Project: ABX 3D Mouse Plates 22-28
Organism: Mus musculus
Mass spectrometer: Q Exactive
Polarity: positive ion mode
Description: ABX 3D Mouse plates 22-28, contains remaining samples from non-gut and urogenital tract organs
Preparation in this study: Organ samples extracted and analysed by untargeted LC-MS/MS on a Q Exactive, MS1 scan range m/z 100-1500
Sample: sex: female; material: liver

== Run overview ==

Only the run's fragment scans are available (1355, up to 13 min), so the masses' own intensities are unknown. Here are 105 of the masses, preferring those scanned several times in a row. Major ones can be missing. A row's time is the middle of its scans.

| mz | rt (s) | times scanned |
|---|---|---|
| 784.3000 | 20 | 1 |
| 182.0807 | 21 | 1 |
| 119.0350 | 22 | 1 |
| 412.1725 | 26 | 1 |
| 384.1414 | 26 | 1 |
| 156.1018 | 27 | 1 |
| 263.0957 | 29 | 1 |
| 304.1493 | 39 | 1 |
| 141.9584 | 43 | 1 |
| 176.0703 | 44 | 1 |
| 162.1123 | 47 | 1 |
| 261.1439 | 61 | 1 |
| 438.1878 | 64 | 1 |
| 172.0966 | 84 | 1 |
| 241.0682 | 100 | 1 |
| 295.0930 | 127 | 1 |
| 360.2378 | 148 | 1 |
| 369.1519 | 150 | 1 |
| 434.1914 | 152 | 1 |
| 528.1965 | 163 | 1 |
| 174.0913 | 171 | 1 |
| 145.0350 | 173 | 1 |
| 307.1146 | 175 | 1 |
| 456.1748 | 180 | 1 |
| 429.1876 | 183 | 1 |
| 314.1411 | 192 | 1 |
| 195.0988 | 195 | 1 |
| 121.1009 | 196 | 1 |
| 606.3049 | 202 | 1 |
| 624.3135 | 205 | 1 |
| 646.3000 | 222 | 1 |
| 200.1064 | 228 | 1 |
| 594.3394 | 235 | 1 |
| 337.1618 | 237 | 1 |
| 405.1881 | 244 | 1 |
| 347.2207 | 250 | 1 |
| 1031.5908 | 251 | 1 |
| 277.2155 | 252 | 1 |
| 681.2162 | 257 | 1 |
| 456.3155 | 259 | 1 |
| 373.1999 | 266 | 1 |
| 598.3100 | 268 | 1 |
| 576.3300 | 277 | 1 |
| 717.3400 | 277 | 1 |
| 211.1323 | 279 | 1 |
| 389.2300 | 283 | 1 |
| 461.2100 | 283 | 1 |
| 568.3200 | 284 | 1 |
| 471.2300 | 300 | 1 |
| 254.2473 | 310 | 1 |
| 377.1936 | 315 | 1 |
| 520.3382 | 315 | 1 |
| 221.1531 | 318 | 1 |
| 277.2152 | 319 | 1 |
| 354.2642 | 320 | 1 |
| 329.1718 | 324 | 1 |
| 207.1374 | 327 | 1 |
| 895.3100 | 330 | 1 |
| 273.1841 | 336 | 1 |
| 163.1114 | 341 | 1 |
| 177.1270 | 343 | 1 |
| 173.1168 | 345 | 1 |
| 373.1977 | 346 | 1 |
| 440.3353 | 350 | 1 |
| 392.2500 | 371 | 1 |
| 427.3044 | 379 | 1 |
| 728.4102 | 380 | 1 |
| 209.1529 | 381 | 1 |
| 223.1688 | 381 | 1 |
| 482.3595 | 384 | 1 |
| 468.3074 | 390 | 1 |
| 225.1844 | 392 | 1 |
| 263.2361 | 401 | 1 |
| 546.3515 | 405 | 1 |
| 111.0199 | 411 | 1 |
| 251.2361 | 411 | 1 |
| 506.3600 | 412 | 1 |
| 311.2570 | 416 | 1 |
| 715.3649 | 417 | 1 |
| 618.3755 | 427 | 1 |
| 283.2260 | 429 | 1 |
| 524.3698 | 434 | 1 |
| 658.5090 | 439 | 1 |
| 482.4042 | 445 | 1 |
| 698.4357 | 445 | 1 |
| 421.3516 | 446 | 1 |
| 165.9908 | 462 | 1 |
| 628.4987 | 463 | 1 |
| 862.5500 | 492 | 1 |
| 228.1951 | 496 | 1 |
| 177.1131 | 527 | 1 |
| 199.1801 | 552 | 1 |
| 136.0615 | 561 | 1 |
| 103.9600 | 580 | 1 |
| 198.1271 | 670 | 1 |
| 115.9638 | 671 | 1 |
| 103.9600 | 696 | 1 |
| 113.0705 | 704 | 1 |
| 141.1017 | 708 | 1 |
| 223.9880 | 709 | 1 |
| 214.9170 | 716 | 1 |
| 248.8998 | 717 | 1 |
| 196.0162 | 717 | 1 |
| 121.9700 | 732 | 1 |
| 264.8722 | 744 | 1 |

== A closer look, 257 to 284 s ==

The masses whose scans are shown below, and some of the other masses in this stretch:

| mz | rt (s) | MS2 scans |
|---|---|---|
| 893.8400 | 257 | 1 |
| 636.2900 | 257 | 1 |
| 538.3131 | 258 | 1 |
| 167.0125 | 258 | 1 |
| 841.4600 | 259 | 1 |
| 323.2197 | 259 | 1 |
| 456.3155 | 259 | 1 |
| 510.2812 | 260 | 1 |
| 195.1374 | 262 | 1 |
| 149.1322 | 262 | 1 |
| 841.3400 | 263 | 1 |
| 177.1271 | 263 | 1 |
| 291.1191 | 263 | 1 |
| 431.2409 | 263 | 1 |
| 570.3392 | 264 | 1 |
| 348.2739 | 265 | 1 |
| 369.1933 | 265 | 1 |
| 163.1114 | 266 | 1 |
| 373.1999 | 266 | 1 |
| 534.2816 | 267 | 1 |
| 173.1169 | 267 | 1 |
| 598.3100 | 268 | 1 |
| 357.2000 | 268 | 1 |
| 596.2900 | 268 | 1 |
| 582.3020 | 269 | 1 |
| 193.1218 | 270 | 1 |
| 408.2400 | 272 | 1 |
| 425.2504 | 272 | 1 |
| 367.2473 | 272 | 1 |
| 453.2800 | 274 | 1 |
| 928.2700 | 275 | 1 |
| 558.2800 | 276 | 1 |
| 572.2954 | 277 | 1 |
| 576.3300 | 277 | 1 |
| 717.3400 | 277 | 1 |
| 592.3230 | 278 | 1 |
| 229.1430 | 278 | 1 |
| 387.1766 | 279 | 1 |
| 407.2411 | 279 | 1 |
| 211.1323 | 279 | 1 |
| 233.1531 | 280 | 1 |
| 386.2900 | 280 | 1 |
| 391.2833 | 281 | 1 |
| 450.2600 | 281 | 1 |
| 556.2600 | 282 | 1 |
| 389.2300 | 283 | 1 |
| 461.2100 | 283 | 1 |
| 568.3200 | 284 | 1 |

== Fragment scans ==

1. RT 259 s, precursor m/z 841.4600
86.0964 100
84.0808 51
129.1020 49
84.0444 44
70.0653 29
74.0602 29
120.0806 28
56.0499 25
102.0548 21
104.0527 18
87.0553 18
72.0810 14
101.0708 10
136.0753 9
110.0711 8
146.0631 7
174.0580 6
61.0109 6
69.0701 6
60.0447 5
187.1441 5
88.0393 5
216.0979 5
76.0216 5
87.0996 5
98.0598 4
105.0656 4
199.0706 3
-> By mass alone: 136.0753 C8H10NO+, 129.1020 C6H13N2O+, 120.0806 C8H10N+, 110.0711 C5H8N3+, 102.0548 C4H8NO2+, 101.0708 C4H9N2O+, 87.0553 C3H7N2O+, 86.0964 C5H12N+, 84.0808 C5H10N+, 84.0444 C4H6NO+, 74.0602 C3H8NO+, 72.0810 C4H10N+, 70.0653 C4H8N+, 69.0701 C5H9+, 60.0447 C2H6NO+, 56.0499 C3H6N+.

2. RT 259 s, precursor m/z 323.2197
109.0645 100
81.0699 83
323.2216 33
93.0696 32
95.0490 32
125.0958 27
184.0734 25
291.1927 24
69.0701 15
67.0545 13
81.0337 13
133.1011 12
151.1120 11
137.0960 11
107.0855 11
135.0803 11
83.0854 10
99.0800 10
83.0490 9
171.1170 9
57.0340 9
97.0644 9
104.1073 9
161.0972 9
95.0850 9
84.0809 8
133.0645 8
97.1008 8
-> Best ion formula, uncertain: C19H31O4+.
Peaks: 323.2216 C19H31O4+ precursor; 171.1170 C13H15+; 151.1120 C10H15O+ loss of C9H16O3; 137.0960 C9H13O+ loss of C10H18O3; 135.0803 C9H11O+ loss of C10H20O3; 133.1011 C10H13+ loss of C9H18O4; 133.0645 C9H9O+ loss of C10H22O3; 125.0958 C8H13O+ loss of C11H18O3; 109.0645 C7H9O+; 107.0855 C8H11+; 99.0800 C6H11O+; 97.1008 C7H13+; 97.0644 C6H9O+; 95.0850 C7H11+; 95.0490 C6H7O+; 93.0696 C7H9+; 83.0854 C6H11+; 83.0490 C5H7O+; 81.0699 C6H9+; 81.0337 C5H5O+; 69.0701 C5H9+; 67.0545 C5H7+; 57.0340 C3H5O+

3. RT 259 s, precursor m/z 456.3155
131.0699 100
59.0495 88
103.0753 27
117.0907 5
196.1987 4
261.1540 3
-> Ion C21H46NO9+, likely [M+NH4]+ of C21H42O9; structure open. Class: Organooxygen compounds.
Ranked candidates for C21H42O9 [M+NH4]+: CC(O)COC(C)COC(C)COC(C)COC(C)COC(C)COC(C)C(=O)O (in silico) (0.15); CC(O)COC(C)COC(C)COC(C)COC(C)COC(C)COCCC(=O)O (0.05); other (0.80)
Peaks: 131.0699 C6H11O3+; 117.0907 C6H13O2+; 103.0753 C5H11O2+; 59.0495 C3H7O+

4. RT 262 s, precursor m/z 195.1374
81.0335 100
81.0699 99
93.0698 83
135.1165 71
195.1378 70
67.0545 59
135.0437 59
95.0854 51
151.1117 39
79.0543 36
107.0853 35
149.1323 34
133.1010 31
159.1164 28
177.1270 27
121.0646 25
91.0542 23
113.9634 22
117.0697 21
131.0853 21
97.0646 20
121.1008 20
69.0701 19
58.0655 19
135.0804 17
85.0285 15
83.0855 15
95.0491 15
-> Ion formula C12H19O2+; adduct and structure open.
Peaks: 195.1378 C12H19O2+ precursor; 177.1270 C12H17O+ loss of H2O; 159.1164 C12H15+ loss of 2 H2O; 151.1117 C10H15O+ loss of C2H4O; 149.1323 C11H17+ loss of CH2O2; 135.1165 C10H15+ loss of C2H4O2; 135.0804 C9H11O+ loss of C3H8O; 133.1010 C10H13+ loss of C2H6O2; 131.0853 C10H11+; 121.1008 C9H13+ loss of C3H6O2; 121.0646 C8H9O+ loss of C4H10O; 117.0697 C9H9+; 107.0853 C8H11+ loss of C4H8O2; 97.0646 C6H9O+ loss of C6H10O; 95.0854 C7H11+ loss of C5H8O2; 95.0491 C6H7O+ loss of C6H12O; 93.0698 C7H9+ loss of C5H10O2; 91.0542 C7H7+ loss of C5H12O2; 85.0285 C4H5O2+ loss of C8H14; 83.0855 C6H11+ loss of C6H8O2; 81.0699 C6H9+ loss of C6H10O2; 81.0335 C5H5O+ loss of C7H14O; 79.0543 C6H7+ loss of C6H12O2; 69.0701 C5H9+ loss of C7H10O2; 67.0545 C5H7+ loss of C7H12O2

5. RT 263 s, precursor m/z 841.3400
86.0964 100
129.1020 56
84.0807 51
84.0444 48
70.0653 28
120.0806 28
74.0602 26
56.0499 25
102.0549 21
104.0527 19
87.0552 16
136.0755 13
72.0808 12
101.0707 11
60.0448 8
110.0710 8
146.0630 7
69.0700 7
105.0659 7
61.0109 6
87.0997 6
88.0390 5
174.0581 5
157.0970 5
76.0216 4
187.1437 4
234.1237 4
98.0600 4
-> By mass alone: 136.0755 C8H10NO+, 129.1020 C6H13N2O+, 120.0806 C8H10N+, 110.0710 C5H8N3+, 105.0659 C3H9N2O2+, 102.0549 C4H8NO2+, 101.0707 C4H9N2O+, 87.0552 C3H7N2O+, 86.0964 C5H12N+, 84.0807 C5H10N+, 84.0444 C4H6NO+, 74.0602 C3H8NO+, 72.0808 C4H10N+, 70.0653 C4H8N+, 69.0700 C5H9+, 60.0448 C2H6NO+, 56.0499 C3H6N+.

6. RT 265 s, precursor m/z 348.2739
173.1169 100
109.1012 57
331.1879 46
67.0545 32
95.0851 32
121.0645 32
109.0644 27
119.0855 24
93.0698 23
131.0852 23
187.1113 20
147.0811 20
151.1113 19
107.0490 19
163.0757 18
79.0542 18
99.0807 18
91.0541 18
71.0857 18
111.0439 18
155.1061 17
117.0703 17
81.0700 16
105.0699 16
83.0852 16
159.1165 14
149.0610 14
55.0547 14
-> Best ion formula, uncertain: C18H38NO5+.
Peaks: 187.1113 C13H15O+; 173.1169 C9H17O3+ loss of C9H21NO2; 163.0757 C10H11O2+; 159.1165 C12H15+; 155.1061 C9H15O2+; 151.1113 C10H15O+; 147.0811 C10H11O+; 131.0852 C10H11+; 121.0645 C8H9O+; 119.0855 C9H11+; 117.0703 C9H9+; 111.0439 C6H7O2+; 109.1012 C8H13+; 109.0644 C7H9O+; 107.0490 C7H7O+; 105.0699 C8H9+; 99.0807 C6H11O+; 95.0851 C7H11+; 93.0698 C7H9+; 91.0541 C7H7+; 83.0852 C6H11+; 81.0700 C6H9+; 79.0542 C6H7+; 71.0857 C5H11+; 67.0545 C5H7+; 55.0547 C4H7+

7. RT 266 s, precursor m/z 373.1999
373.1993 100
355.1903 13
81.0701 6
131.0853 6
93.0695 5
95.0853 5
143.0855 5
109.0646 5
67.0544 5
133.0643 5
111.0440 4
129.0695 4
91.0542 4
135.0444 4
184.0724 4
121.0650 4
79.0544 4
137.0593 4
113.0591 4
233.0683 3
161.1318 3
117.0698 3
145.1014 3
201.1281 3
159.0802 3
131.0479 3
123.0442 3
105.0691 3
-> Ion formula C22H29O5+; adduct and structure open.
Peaks: 373.1993 C22H29O5+ precursor; 355.1903 C22H27O4+ loss of H2O; 201.1281 C14H17O+ loss of C8H12O4; 161.1318 C12H17+; 159.0802 C11H11O+; 145.1014 C11H13+; 143.0855 C11H11+; 137.0593 C8H9O2+; 135.0444 C8H7O2+; 133.0643 C9H9O+; 131.0853 C10H11+; 129.0695 C10H9+; 123.0442 C7H7O2+; 121.0650 C8H9O+; 117.0698 C9H9+; 113.0591 C6H9O2+; 111.0440 C6H7O2+; 109.0646 C7H9O+; 105.0691 C8H9+; 95.0853 C7H11+; 93.0695 C7H9+; 91.0542 C7H7+; 81.0701 C6H9+; 79.0544 C6H7+; 67.0544 C5H7+

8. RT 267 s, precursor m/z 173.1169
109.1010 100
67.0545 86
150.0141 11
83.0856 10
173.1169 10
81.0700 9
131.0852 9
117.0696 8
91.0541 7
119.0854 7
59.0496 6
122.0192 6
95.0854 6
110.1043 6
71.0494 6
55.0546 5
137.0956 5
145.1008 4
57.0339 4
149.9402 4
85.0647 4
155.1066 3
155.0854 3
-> Ion formula C9H17O3+; adduct and structure open.
Peaks: 173.1169 C9H17O3+ precursor; 137.0956 C9H13O+ loss of 2 H2O; 119.0854 C9H11+ loss of 3 H2O; 109.1010 C8H13+ loss of CH2O2 + H2O; 95.0854 C7H11+ loss of C2H6O3; 91.0541 C7H7+; 83.0856 C6H11+ loss of C3H6O3; 81.0700 C6H9+ loss of C3H8O3; 71.0494 C4H7O+ loss of C5H10O2; 67.0545 C5H7+ loss of C4H10O3; 59.0496 C3H7O+ loss of C6H10O2; 57.0339 C3H5O+ loss of C6H12O2; 55.0546 C4H7+ loss of C5H10O3

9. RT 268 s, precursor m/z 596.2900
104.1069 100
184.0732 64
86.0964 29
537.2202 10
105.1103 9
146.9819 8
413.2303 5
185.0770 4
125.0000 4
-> By mass alone: 104.1069 C5H14NO+, 86.0964 C5H12N+.

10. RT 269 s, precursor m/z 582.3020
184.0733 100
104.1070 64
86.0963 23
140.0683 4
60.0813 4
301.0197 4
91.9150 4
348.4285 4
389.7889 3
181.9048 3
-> Candidate ion formulas, none certain: C31H45NNaO8+ 0.32. By mass alone: 104.1070 C5H14NO+, 86.0963 C5H12N+.

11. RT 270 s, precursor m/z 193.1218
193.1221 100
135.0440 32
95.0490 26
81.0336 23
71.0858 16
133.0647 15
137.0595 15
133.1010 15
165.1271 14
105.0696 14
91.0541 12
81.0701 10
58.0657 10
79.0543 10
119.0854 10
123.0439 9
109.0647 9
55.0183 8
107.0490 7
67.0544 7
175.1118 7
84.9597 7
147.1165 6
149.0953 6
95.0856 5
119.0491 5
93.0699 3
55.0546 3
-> Ion formula C12H17O2+; adduct and structure open.
Peaks: 193.1221 C12H17O2+ precursor; 175.1118 C12H15O+ loss of H2O; 165.1271 C11H17O+ loss of CO; 149.0953 C10H13O+ loss of C2H4O; 147.1165 C11H15+ loss of CH2O2; 137.0595 C8H9O2+ loss of C4H8; 135.0440 C8H7O2+ loss of C4H10; 133.1010 C10H13+ loss of C2H4O2; 133.0647 C9H9O+ loss of C3H8O; 123.0439 C7H7O2+ loss of C5H10; 119.0854 C9H11+ loss of C3H6O2; 119.0491 C8H7O+ loss of C4H10O; 109.0647 C7H9O+ loss of C5H8O; 107.0490 C7H7O+ loss of C5H10O; 105.0696 C8H9+ loss of C4H8O2; 95.0856 C7H11+ loss of C5H6O2; 95.0490 C6H7O+ loss of C6H10O; 93.0699 C7H9+ loss of C5H8O2; 91.0541 C7H7+ loss of C5H10O2; 81.0701 C6H9+ loss of C6H8O2; 81.0336 C5H5O+ loss of C7H12O; 79.0543 C6H7+ loss of C6H10O2; 71.0858 C5H11+ loss of C7H6O2; 67.0544 C5H7+ loss of C7H10O2; 55.0546 C4H7+ loss of C8H10O2; 55.0183 C3H3O+ loss of C9H14O

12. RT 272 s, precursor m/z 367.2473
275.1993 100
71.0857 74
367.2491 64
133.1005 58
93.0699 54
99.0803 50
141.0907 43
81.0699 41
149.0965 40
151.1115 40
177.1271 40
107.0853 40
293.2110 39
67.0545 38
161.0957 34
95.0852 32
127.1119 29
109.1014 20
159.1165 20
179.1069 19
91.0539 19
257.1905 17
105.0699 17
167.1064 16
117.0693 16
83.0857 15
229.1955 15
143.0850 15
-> Ion formula C21H35O5+; adduct and structure open.
Peaks: 367.2491 C21H35O5+ precursor; 293.2110 C18H29O3+ loss of C3H6O2; 275.1993 C18H27O2+ loss of C3H8O3; 257.1905 C18H25O+; 229.1955 C17H25+ loss of C4H10O5; 179.1069 C11H15O2+ loss of C10H20O3; 177.1271 C12H17O+ loss of C9H18O4; 167.1064 C10H15O2+; 161.0957 C11H13O+; 159.1165 C12H15+; 151.1115 C10H15O+; 149.0965 C10H13O+; 143.0850 C11H11+; 141.0907 C8H13O2+; 133.1005 C10H13+; 127.1119 C8H15O+; 117.0693 C9H9+; 109.1014 C8H13+; 107.0853 C8H11+; 105.0699 C8H9+; 99.0803 C6H11O+; 95.0852 C7H11+; 93.0699 C7H9+; 91.0539 C7H7+; 83.0857 C6H11+; 81.0699 C6H9+; 71.0857 C5H11+; 67.0545 C5H7+

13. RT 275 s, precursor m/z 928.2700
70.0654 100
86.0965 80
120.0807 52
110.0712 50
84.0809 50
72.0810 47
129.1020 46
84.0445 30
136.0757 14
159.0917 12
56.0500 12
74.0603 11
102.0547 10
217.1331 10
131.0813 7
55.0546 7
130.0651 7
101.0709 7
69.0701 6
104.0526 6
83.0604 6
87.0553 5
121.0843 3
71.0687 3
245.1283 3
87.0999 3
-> By mass alone: 159.0917 C10H11N2+, 136.0757 C8H10NO+, 131.0813 C5H11N2O2+, 130.0651 C9H8N+, 129.1020 C6H13N2O+, 120.0807 C8H10N+, 110.0712 C5H8N3+, 102.0547 C4H8NO2+, 101.0709 C4H9N2O+, 87.0553 C3H7N2O+, 86.0965 C5H12N+, 84.0809 C5H10N+, 84.0445 C4H6NO+, 83.0604 C4H7N2+, 74.0603 C3H8NO+, 72.0810 C4H10N+, 70.0654 C4H8N+, 69.0701 C5H9+, 56.0500 C3H6N+, 55.0546 C4H7+.

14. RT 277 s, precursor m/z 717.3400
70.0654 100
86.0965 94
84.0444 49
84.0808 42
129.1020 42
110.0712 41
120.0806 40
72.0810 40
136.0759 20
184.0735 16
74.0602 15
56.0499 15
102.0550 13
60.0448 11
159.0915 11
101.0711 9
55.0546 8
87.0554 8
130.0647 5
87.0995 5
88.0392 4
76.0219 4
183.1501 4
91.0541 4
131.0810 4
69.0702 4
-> By mass alone: 159.0915 C10H11N2+, 136.0759 C8H10NO+, 129.1020 C6H13N2O+, 120.0806 C8H10N+, 110.0712 C5H8N3+, 102.0550 C4H8NO2+, 101.0711 C4H9N2O+, 87.0554 C3H7N2O+, 86.0965 C5H12N+, 84.0808 C5H10N+, 84.0444 C4H6NO+, 74.0602 C3H8NO+, 72.0810 C4H10N+, 70.0654 C4H8N+, 60.0448 C2H6NO+, 56.0499 C3H6N+, 55.0546 C4H7+.

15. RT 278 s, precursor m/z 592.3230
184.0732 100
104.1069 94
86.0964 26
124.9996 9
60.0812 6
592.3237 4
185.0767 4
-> [M+H]+ of C28H50NO10P; a weak lead is 2-(prostaglandin H2)-glycero-3-phosphocholine, CCCCCC(O)C=CC1C2CC(OO2)C1CC=CCCCC(=O)OC(CO)COP(=O)([O-])OCC[N+](C)(C)C or something close to it. Class: Fatty Acyls.
Ranked candidates for C28H50NO10P [M+H]+: 2-(prostaglandin H2)-glycero-3-phosphocholine, CCCCCC(O)C=CC1C2CC(OO2)C1CC=CCCCC(=O)OC(CO)COP(=O)([O-])OCC[N+](C)(C)C (0.16); 2-(prostaglandin E2)-glycero-3-phosphocholine, CCCCCC(O)C=CC1C(O)CC(=O)C1CC=CCCCC(=O)OC(CO)COP(=O)([O-])OCC[N+](C)(C)C (0.12); other (0.72)
Peaks: 592.3237 C28H51NO10P+ precursor; 184.0732 C5H15NO4P+; 124.9996 C2H6O4P+; 104.1069 C5H14NO+; 86.0964 C5H12N+; 60.0812 C3H10N+

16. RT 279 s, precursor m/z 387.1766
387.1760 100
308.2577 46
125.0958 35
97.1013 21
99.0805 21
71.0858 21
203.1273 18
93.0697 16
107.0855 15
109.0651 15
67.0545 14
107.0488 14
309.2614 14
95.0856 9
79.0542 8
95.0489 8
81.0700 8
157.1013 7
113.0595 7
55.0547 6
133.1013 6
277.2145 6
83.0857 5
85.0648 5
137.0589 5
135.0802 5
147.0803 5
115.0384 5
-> Ion C20H28NaO6+, likely [M+Na]+ of C20H28O6; structure open. This scan alone may not settle the call.
Peaks: 387.1760 C20H28NaO6+ precursor; 203.1273 C10H19O4+ loss of C10H9NaO2; 157.1013 C12H13+; 147.0803 C10H11O+; 137.0589 C8H9O2+; 135.0802 C9H11O+; 133.1013 C10H13+; 125.0958 C8H13O+; 115.0384 C5H7O3+; 113.0595 C6H9O2+; 109.0651 C7H9O+; 107.0855 C8H11+; 107.0488 C7H7O+; 99.0805 C6H11O+; 97.1013 C7H13+; 95.0856 C7H11+; 95.0489 C6H7O+; 93.0697 C7H9+; 85.0648 C5H9O+; 83.0857 C6H11+; 81.0700 C6H9+; 79.0542 C6H7+; 71.0858 C5H11+; 67.0545 C5H7+; 55.0547 C4H7+

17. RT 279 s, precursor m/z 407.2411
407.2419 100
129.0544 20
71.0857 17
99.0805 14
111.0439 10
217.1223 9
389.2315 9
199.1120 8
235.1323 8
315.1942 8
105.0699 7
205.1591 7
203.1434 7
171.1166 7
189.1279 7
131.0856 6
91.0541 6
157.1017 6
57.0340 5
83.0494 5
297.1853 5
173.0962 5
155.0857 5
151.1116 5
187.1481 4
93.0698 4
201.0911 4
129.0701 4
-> Best ion formula, uncertain: C23H35O6+. Another ion of the same compound would help confirm this.
Peaks: 407.2419 C23H35O6+ precursor; 389.2315 C23H33O5+ loss of H2O; 315.1942 C20H27O3+ loss of C3H8O3; 297.1853 C20H25O2+; 235.1323 C14H19O3+ loss of C9H16O3; 217.1223 C14H17O2+ loss of C9H18O4; 205.1591 C14H21O+; 203.1434 C14H19O+; 201.0911 C13H13O2+; 199.1120 C14H15O+; 189.1279 C13H17O+; 187.1481 C14H19+; 173.0962 C12H13O+; 171.1166 C13H15+; 157.1017 C12H13+; 155.0857 C12H11+; 151.1116 C10H15O+; 131.0856 C10H11+; 129.0701 C10H9+; 129.0544 C6H9O3+; 111.0439 C6H7O2+; 105.0699 C8H9+; 99.0805 C6H11O+; 93.0698 C7H9+; 91.0541 C7H7+; 83.0494 C5H7O+; 71.0857 C5H11+; 57.0340 C3H5O+

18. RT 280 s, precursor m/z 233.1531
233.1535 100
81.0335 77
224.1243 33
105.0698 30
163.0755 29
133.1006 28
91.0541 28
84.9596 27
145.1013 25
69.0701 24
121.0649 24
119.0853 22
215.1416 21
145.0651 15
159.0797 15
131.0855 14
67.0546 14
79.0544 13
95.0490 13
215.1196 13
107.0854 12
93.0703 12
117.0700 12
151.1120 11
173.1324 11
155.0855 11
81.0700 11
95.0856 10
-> Ion formula C15H21O2+; adduct and structure open.
Peaks: 233.1535 C15H21O2+ precursor; 173.1324 C13H17+ loss of C2H4O2; 163.0755 C10H11O2+ loss of C5H10; 159.0797 C11H11O+ loss of C4H10O; 155.0855 C12H11+; 151.1120 C10H15O+ loss of C5H6O; 145.1013 C11H13+ loss of C4H8O2; 145.0651 C10H9O+ loss of C5H12O; 133.1006 C10H13+ loss of C5H8O2; 131.0855 C10H11+ loss of C5H10O2; 121.0649 C8H9O+ loss of C7H12O; 119.0853 C9H11+ loss of C6H10O2; 117.0700 C9H9+ loss of C6H12O2; 107.0854 C8H11+ loss of C7H10O2; 105.0698 C8H9+ loss of C7H12O2; 95.0856 C7H11+ loss of C8H10O2; 95.0490 C6H7O+ loss of C9H14O; 93.0703 C7H9+ loss of C8H12O2; 91.0541 C7H7+ loss of C8H14O2; 81.0700 C6H9+ loss of C9H12O2; 81.0335 C5H5O+ loss of C10H16O; 79.0544 C6H7+ loss of C9H14O2; 69.0701 C5H9+ loss of C10H12O2; 67.0546 C5H7+ loss of C10H14O2

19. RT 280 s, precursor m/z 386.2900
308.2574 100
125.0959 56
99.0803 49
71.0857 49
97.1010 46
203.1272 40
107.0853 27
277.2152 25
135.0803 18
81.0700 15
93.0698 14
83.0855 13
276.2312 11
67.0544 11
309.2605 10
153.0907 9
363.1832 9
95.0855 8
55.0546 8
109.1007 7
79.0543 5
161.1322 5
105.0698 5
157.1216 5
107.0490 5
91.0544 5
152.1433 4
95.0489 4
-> Best ion formula, uncertain: C21H40NO5+. Another ion of the same compound would help confirm this.
Peaks: 308.2574 C19H34NO2+ loss of C2H6O3; 277.2152 C18H29O2+; 276.2312 C18H30NO+; 203.1272 C10H19O4+ loss of C11H21NO; 161.1322 C12H17+; 157.1216 C9H17O2+; 153.0907 C9H13O2+; 152.1433 C10H18N+; 135.0803 C9H11O+; 125.0959 C8H13O+; 109.1007 C8H13+; 107.0853 C8H11+; 107.0490 C7H7O+; 105.0698 C8H9+; 99.0803 C6H11O+; 97.1010 C7H13+; 95.0855 C7H11+; 93.0698 C7H9+; 91.0544 C7H7+; 83.0855 C6H11+; 81.0700 C6H9+; 79.0543 C6H7+; 71.0857 C5H11+; 67.0544 C5H7+; 55.0546 C4H7+

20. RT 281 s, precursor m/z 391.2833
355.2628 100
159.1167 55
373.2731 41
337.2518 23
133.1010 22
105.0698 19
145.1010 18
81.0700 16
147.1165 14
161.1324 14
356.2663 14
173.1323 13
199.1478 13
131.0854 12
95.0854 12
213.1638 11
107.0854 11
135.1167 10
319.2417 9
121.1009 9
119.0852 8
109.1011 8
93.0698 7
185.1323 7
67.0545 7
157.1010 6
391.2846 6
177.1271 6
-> Ion C24H39O4+, likely [M+H]+ of C24H38O4; structure open. Class: Steroids and steroid derivatives.
Ranked candidates for C24H38O4 [M+H]+: CC(CCC(=O)O)C1CCC2C3CC(=O)C4CC(O)CCC4(C)C3CCC12C (0.09); 3beta,7beta-Dihydroxychol-5-en-24-oic Acid, CC(CCC(=O)O)C1CCC2C3C(O)C=C4CC(O)CCC4(C)C3CCC12C (0.05); other (0.86)
Peaks: 391.2846 C24H39O4+ precursor; 373.2731 C24H37O3+ loss of H2O; 355.2628 C24H35O2+ loss of 2 H2O; 337.2518 C24H33O+ loss of 3 H2O; 319.2417 C24H31+; 213.1638 C16H21+ loss of C8H18O4; 199.1478 C15H19+ loss of C9H20O4; 185.1323 C14H17+; 177.1271 C12H17O+; 173.1323 C13H17+; 161.1324 C12H17+; 159.1167 C12H15+; 157.1010 C12H13+; 147.1165 C11H15+; 145.1010 C11H13+; 135.1167 C10H15+; 133.1010 C10H13+; 131.0854 C10H11+; 121.1009 C9H13+; 119.0852 C9H11+; 109.1011 C8H13+; 107.0854 C8H11+; 105.0698 C8H9+; 95.0854 C7H11+; 93.0698 C7H9+; 81.0700 C6H9+; 67.0545 C5H7+

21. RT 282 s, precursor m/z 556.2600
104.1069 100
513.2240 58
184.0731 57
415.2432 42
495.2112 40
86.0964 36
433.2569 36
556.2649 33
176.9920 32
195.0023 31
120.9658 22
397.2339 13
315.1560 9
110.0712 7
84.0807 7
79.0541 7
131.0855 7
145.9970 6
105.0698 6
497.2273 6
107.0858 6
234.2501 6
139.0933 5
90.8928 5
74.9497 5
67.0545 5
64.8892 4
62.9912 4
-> Mass differences fit C2H8NO4P to 415.2432. By mass alone: 131.0855 C10H11+, 110.0712 C5H8N3+, 107.0858 C8H11+, 105.0698 C8H9+, 104.1069 C5H14NO+, 86.0964 C5H12N+, 84.0807 C5H10N+, 79.0541 C6H7+.

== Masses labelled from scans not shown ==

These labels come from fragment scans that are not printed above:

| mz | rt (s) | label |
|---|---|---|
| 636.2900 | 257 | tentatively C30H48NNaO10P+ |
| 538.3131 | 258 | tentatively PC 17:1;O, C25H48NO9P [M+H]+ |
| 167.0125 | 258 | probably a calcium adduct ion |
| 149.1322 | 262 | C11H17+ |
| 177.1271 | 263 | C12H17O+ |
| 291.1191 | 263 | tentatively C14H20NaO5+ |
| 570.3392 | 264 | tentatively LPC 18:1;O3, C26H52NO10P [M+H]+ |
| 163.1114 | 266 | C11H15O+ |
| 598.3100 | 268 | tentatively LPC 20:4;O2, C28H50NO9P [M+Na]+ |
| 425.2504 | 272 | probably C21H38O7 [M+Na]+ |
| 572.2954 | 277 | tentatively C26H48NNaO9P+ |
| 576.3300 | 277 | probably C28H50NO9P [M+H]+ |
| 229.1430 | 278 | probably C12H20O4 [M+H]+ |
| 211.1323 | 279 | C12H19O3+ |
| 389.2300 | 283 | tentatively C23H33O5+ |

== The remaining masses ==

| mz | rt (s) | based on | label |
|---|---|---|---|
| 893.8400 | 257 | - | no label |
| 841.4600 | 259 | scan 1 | no label |
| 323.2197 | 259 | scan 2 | tentatively C19H31O4+ |
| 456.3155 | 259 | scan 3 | probably C21H42O9 [M+NH4]+ |
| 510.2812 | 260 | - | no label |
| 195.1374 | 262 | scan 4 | C12H19O2+ |
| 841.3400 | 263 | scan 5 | no label |
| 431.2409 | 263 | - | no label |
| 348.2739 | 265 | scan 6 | tentatively C18H38NO5+ |
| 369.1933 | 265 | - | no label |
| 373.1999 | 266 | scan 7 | C22H29O5+ |
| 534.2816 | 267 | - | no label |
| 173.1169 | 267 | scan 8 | C9H17O3+ |
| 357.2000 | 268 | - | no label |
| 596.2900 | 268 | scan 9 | no label |
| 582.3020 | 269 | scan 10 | no label |
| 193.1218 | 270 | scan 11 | C12H17O2+ |
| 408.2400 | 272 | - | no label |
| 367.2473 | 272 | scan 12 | C21H35O5+ |
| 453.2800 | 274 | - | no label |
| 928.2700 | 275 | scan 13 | no label |
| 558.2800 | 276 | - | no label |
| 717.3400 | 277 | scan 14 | no label |
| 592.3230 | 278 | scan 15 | tentatively 2-(prostaglandin H2)-glycero-3-phosphocholine or an isomer, C28H50NO10P [M+H]+ |
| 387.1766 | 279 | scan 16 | probably C20H28O6 [M+Na]+ |
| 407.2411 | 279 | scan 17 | tentatively C23H35O6+ |
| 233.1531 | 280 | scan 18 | C15H21O2+ |
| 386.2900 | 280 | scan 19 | tentatively C21H40NO5+ |
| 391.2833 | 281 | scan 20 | probably C24H38O4 [M+H]+ |
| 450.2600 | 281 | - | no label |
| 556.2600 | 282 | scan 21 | no label |
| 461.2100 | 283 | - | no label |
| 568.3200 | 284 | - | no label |